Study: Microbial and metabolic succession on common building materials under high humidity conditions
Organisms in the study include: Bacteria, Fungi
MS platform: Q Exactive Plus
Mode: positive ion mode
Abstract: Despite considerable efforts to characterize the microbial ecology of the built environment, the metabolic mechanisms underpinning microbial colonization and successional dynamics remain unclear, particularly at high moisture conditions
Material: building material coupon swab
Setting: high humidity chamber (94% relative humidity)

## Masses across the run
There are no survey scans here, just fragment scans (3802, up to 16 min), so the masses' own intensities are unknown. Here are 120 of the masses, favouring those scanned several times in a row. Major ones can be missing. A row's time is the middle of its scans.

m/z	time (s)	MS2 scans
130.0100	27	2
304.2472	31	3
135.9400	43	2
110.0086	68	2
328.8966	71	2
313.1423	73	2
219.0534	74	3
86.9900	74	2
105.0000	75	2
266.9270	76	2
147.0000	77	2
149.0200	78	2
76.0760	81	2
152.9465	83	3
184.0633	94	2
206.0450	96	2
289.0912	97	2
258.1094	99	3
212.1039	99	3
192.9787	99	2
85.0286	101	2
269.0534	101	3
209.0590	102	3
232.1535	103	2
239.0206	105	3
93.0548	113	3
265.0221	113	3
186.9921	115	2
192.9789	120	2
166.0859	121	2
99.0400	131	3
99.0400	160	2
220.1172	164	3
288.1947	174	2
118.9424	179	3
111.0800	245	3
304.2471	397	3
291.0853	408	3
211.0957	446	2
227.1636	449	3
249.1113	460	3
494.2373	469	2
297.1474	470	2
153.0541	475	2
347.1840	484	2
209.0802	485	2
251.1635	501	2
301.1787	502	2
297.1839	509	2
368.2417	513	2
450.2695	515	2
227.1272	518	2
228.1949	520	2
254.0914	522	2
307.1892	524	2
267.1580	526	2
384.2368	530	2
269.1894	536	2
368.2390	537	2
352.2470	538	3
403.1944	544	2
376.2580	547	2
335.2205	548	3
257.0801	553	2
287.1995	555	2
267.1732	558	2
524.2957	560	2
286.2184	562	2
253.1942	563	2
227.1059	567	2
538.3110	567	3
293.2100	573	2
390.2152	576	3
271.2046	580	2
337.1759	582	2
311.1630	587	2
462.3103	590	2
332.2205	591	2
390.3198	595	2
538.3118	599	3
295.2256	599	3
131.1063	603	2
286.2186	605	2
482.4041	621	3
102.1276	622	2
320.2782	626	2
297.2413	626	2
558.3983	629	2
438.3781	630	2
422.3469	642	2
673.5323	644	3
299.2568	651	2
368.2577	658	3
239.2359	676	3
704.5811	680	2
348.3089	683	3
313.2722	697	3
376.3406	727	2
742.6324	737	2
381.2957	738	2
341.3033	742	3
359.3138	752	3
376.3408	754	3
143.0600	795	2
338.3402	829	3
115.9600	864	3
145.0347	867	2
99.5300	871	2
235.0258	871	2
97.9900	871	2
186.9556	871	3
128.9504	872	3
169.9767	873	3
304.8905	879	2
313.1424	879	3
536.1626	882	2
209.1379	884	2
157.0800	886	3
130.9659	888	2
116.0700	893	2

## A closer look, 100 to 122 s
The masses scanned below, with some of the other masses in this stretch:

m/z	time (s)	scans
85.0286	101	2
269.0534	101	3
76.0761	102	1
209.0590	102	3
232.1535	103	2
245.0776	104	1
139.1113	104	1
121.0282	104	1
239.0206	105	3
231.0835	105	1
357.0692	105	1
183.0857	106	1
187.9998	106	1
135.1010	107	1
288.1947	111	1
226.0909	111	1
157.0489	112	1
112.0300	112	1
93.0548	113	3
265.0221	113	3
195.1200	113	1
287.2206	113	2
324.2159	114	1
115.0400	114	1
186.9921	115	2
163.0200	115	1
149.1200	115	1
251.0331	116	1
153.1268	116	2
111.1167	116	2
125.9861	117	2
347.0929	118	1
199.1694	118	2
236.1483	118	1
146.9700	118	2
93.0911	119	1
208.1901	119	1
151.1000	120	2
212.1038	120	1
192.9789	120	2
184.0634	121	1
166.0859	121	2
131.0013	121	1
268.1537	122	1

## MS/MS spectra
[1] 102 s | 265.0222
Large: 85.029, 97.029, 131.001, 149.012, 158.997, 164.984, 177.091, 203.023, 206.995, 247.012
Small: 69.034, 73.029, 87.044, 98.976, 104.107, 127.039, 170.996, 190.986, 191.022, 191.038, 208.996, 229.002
Likely metal adduct ion.

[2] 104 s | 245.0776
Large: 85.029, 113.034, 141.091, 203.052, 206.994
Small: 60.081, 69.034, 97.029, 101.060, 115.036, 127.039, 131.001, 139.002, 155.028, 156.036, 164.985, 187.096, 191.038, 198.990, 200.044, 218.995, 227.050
Best ion formula, uncertain: C12H14NaO4+. Much of the strong signal is not assigned to this ion.

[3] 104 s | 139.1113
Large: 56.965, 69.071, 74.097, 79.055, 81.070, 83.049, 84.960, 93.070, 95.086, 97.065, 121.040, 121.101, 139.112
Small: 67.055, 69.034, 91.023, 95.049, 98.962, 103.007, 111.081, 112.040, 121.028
Ion formula C9H15O+; adduct and structure open.
Assigned peaks: 67.055: C5H7+ (C4H8O lost); 69.034: C4H5O+ (C5H10 lost); 69.071: C5H9+ (C4H6O lost); 79.055: C6H7+ (C3H8O lost); 81.070: C6H9+ (C3H6O lost); 83.049: C5H7O+ (C4H8 lost); 93.070: C7H9+ (C2H6O lost); 95.049: C6H7O+ (C3H8 lost); 95.086: C7H11+ (C2H4O lost); 97.065: C6H9O+ (C3H6 lost); 111.081: C7H11O+ (C2H4 lost); 121.101: C9H13+ (H2O lost); 139.112: C9H15O+ precursor
Chance of each structure for C9H14O [M+H]+: Trans,cis-2,6-Nonadienal, CCC=CCCC=CC=O, p=14%; 7-methyloct-6-en-1-yn-3-ol, C#CC(O)CCC=C(C)C, p=5%; CC(C)C1C=CC(=O)CC1, p=5%; not listed, p=76%

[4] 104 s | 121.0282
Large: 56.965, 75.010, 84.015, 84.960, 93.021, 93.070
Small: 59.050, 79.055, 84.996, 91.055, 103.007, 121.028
Probably not a sample metabolite as such: calcium adduct ion, CaCH9N2O2+.

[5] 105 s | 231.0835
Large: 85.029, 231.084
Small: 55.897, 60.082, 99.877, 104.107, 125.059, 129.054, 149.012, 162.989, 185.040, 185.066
Tentatively Eleutheroside C, CCOC1OC(CO)C(O)C(O)C1O or a related isomer (C8H16O6, [M+Na]+).
Assigned peaks: 85.029: C4H5O2+; 125.059: C7H9O2+; 129.054: C6H9O3+; 231.084: C8H16NaO6+ precursor

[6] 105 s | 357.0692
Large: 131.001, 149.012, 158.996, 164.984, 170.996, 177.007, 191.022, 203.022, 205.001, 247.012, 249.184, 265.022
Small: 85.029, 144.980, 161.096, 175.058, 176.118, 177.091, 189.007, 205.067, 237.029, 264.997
Neutral losses: C6H12O6 to 177.007. Fragments with one fitting formula: 85.029 C4H5O2+. Candidate ion formulas, none certain: C13H19NaO8P+, score 0.12. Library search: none.

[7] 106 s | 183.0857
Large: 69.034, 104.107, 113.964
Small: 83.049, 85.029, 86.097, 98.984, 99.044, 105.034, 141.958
Ion formula C6H15O6+; adduct and structure open. Much of the strong signal is not assigned to this ion.

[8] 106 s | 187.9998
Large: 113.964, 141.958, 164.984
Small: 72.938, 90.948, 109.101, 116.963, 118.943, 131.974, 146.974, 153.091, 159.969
Probably not a sample metabolite as such: iron adduct ion, FeC5H10NO3+.

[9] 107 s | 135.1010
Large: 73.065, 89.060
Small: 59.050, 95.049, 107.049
Likely 2-(2-Ethoxyethoxy)ethanol, CCOCCOCCO (C6H14O3, [M+H]+).
Assigned peaks: 59.050: C3H7O+ (C3H8O2 lost); 73.065: C4H9O+ from *CCOCC; 89.060: C4H9O2+ (C2H6O lost)
Chance of each structure for C6H14O3 [M+H]+: 2-(2-Ethoxyethoxy)ethanol, CCOCCOCCO, p=77%; not listed, p=23%

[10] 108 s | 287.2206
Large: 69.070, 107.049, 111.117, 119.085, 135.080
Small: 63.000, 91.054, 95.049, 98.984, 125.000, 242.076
Likely 2,2,4-Trimethyl-1,3-pentadienol diisobutyrate, CC(C)C(=O)OCC(C)(C)C(OC(=O)C(C)C)C(C)C (C16H30O4, [M+H]+).
Assigned peaks: 69.070: C5H9+; 91.054: C7H7+; 95.049: C6H7O+; 107.049: C7H7O+; 111.117: C8H15+; 119.085: C9H11+; 135.080: C9H11O+
Chance of each structure for C16H30O4 [M+H]+: 2,2,4-Trimethyl-1,3-pentadienol diisobutyrate, CC(C)C(=O)OCC(C)(C)C(OC(=O)C(C)C)C(C)C, p=80%; not listed, p=20%

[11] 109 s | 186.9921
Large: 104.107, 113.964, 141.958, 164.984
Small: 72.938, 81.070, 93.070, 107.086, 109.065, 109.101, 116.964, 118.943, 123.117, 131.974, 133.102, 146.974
Likely inorganic or metal-containing ion.

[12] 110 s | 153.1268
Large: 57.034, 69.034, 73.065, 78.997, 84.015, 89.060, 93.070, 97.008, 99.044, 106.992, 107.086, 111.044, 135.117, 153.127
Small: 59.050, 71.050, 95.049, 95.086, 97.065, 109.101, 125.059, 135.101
Best ion formula, uncertain: C10H17O+.

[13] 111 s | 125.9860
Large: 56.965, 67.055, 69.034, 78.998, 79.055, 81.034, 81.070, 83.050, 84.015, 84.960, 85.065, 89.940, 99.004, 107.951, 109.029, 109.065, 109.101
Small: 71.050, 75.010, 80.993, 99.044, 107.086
Formula: undetermined. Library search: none.

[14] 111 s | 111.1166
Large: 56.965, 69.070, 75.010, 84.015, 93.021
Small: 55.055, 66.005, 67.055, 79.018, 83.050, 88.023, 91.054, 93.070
Best ion formula, uncertain: C8H15+. This scan alone may not settle the call. Much of the strong signal is not assigned to this ion.

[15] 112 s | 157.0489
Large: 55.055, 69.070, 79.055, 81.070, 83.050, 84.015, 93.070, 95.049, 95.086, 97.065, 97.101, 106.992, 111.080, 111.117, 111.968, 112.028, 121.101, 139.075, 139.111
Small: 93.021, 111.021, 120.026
Best ion formula, uncertain: C7H9O4+.

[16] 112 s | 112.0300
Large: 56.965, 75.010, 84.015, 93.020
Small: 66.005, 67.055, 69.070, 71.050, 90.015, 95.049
Formula: undetermined. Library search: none.

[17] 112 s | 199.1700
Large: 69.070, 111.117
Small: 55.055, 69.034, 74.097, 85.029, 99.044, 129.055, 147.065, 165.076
Likely formula C12H22O2 ([M+H]+, ion C12H23O2+).
Assigned peaks: 55.055: C4H7+; 69.034: C4H5O+; 69.070: C5H9+; 85.029: C4H5O2+; 99.044: C5H7O2+; 111.117: C8H15+ (C4H8O2 lost)

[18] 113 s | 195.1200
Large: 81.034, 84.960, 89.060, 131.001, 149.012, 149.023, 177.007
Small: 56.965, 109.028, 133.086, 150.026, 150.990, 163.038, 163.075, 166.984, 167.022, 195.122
Formula: undetermined. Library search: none.

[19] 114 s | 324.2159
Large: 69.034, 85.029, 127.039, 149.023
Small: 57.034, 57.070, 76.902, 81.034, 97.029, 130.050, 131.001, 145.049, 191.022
Likely formula C18H26O4 ([M+NH4]+, ion C18H30NO4+).
Assigned peaks: 57.034: C3H5O+; 57.070: C4H9+; 69.034: C4H5O+; 81.034: C5H5O+; 85.029: C4H5O2+; 97.029: C5H5O2+; 127.039: C6H7O3+; 145.049: C6H9O4+; 149.023: C8H5O3+

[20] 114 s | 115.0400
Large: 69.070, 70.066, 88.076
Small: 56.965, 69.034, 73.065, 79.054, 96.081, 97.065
Formula: undetermined. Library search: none.

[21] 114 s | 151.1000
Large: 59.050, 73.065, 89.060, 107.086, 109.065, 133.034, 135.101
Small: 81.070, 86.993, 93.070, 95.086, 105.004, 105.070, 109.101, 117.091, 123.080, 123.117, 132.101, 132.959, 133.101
Fragments with one fitting formula: 109.101 C8H13+, 107.086 C8H11+, 105.070 C8H9+, 93.070 C7H9+. Formula: undetermined. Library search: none.

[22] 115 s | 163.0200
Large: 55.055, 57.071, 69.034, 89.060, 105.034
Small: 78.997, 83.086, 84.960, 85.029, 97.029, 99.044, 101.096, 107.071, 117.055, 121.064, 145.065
Formula: undetermined. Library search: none.

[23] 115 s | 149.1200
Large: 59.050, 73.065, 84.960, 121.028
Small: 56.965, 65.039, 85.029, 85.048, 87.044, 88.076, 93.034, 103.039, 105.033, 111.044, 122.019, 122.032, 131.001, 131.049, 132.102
Formula: undetermined. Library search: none.

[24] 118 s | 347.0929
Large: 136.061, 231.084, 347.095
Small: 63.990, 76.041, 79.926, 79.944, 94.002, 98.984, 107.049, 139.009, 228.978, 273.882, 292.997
Ion formula C12H20NaO10+; adduct and structure open. This ion alone may not settle the call. Much of the strong signal is not assigned to this ion.

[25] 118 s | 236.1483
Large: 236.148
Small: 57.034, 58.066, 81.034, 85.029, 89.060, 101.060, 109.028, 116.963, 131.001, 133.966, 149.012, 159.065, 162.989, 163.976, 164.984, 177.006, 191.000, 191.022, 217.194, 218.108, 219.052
Best ion formula, uncertain: C10H22NO5+. This scan alone may not settle the call.

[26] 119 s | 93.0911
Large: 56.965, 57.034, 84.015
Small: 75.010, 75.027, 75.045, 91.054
Formula: undetermined. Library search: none.

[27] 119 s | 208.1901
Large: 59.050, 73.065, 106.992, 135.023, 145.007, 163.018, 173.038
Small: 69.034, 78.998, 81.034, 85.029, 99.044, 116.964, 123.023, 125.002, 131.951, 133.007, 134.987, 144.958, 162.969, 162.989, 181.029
Best ion formula, uncertain: C10H26NO3+. This scan alone may not settle the call. Much of the strong signal is not assigned to this ion.

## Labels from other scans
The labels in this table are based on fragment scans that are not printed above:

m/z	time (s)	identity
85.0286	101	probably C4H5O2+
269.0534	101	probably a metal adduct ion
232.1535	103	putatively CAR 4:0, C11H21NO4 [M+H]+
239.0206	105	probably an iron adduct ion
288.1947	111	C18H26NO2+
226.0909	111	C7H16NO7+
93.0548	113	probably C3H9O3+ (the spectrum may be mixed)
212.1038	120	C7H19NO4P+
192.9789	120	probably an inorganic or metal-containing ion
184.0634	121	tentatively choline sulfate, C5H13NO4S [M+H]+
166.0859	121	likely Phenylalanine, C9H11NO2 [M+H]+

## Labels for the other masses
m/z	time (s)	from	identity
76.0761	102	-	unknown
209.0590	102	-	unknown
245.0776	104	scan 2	tentatively C12H14NaO4+ (the spectrum may be mixed)
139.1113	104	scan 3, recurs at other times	C9H15O+ (perhaps background, or a peak's tail)
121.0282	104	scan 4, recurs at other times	probably a calcium adduct ion (perhaps background, or a peak's tail)
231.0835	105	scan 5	tentatively Eleutheroside C or an isomer, C8H16O6 [M+Na]+
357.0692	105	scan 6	unknown
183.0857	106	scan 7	probably C6H15O6+ (the spectrum may be mixed)
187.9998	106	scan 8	probably an iron adduct ion
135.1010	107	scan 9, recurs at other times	likely 2-(2-Ethoxyethoxy)ethanol, C6H14O3 [M+H]+, usually a lab contaminant (perhaps background, or a peak's tail)
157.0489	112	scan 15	tentatively C7H9O4+
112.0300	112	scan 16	unknown
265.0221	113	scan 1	probably a metal adduct ion
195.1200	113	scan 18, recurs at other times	unknown (perhaps background, or a peak's tail)
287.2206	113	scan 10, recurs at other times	likely 2,2,4-Trimethyl-1,3-pentadienol diisobutyrate, C16H30O4 [M+H]+, usually a lab contaminant (perhaps background, or a peak's tail)
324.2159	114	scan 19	probably C18H26O4 [M+NH4]+
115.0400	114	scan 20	unknown
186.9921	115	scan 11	probably an inorganic or metal-containing ion
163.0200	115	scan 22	unknown
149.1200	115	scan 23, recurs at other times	unknown (perhaps background, or a peak's tail)
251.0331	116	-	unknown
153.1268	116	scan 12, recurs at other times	tentatively C10H17O+ (perhaps background, or a peak's tail)
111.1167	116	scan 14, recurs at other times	tentatively C8H15+ (the spectrum may be mixed) (perhaps background, or a peak's tail)
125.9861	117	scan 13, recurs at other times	unknown (perhaps background, or a peak's tail)
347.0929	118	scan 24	probably C12H20NaO10+ (the spectrum may be mixed)
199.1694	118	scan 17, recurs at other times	probably C12H22O2 [M+H]+ (perhaps background, or a peak's tail)
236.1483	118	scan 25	tentatively C10H22NO5+
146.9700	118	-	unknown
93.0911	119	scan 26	unknown
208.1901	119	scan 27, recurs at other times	tentatively C10H26NO3+ (the spectrum may be mixed) (perhaps background, or a peak's tail)
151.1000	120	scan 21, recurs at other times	unknown (perhaps background, or a peak's tail)
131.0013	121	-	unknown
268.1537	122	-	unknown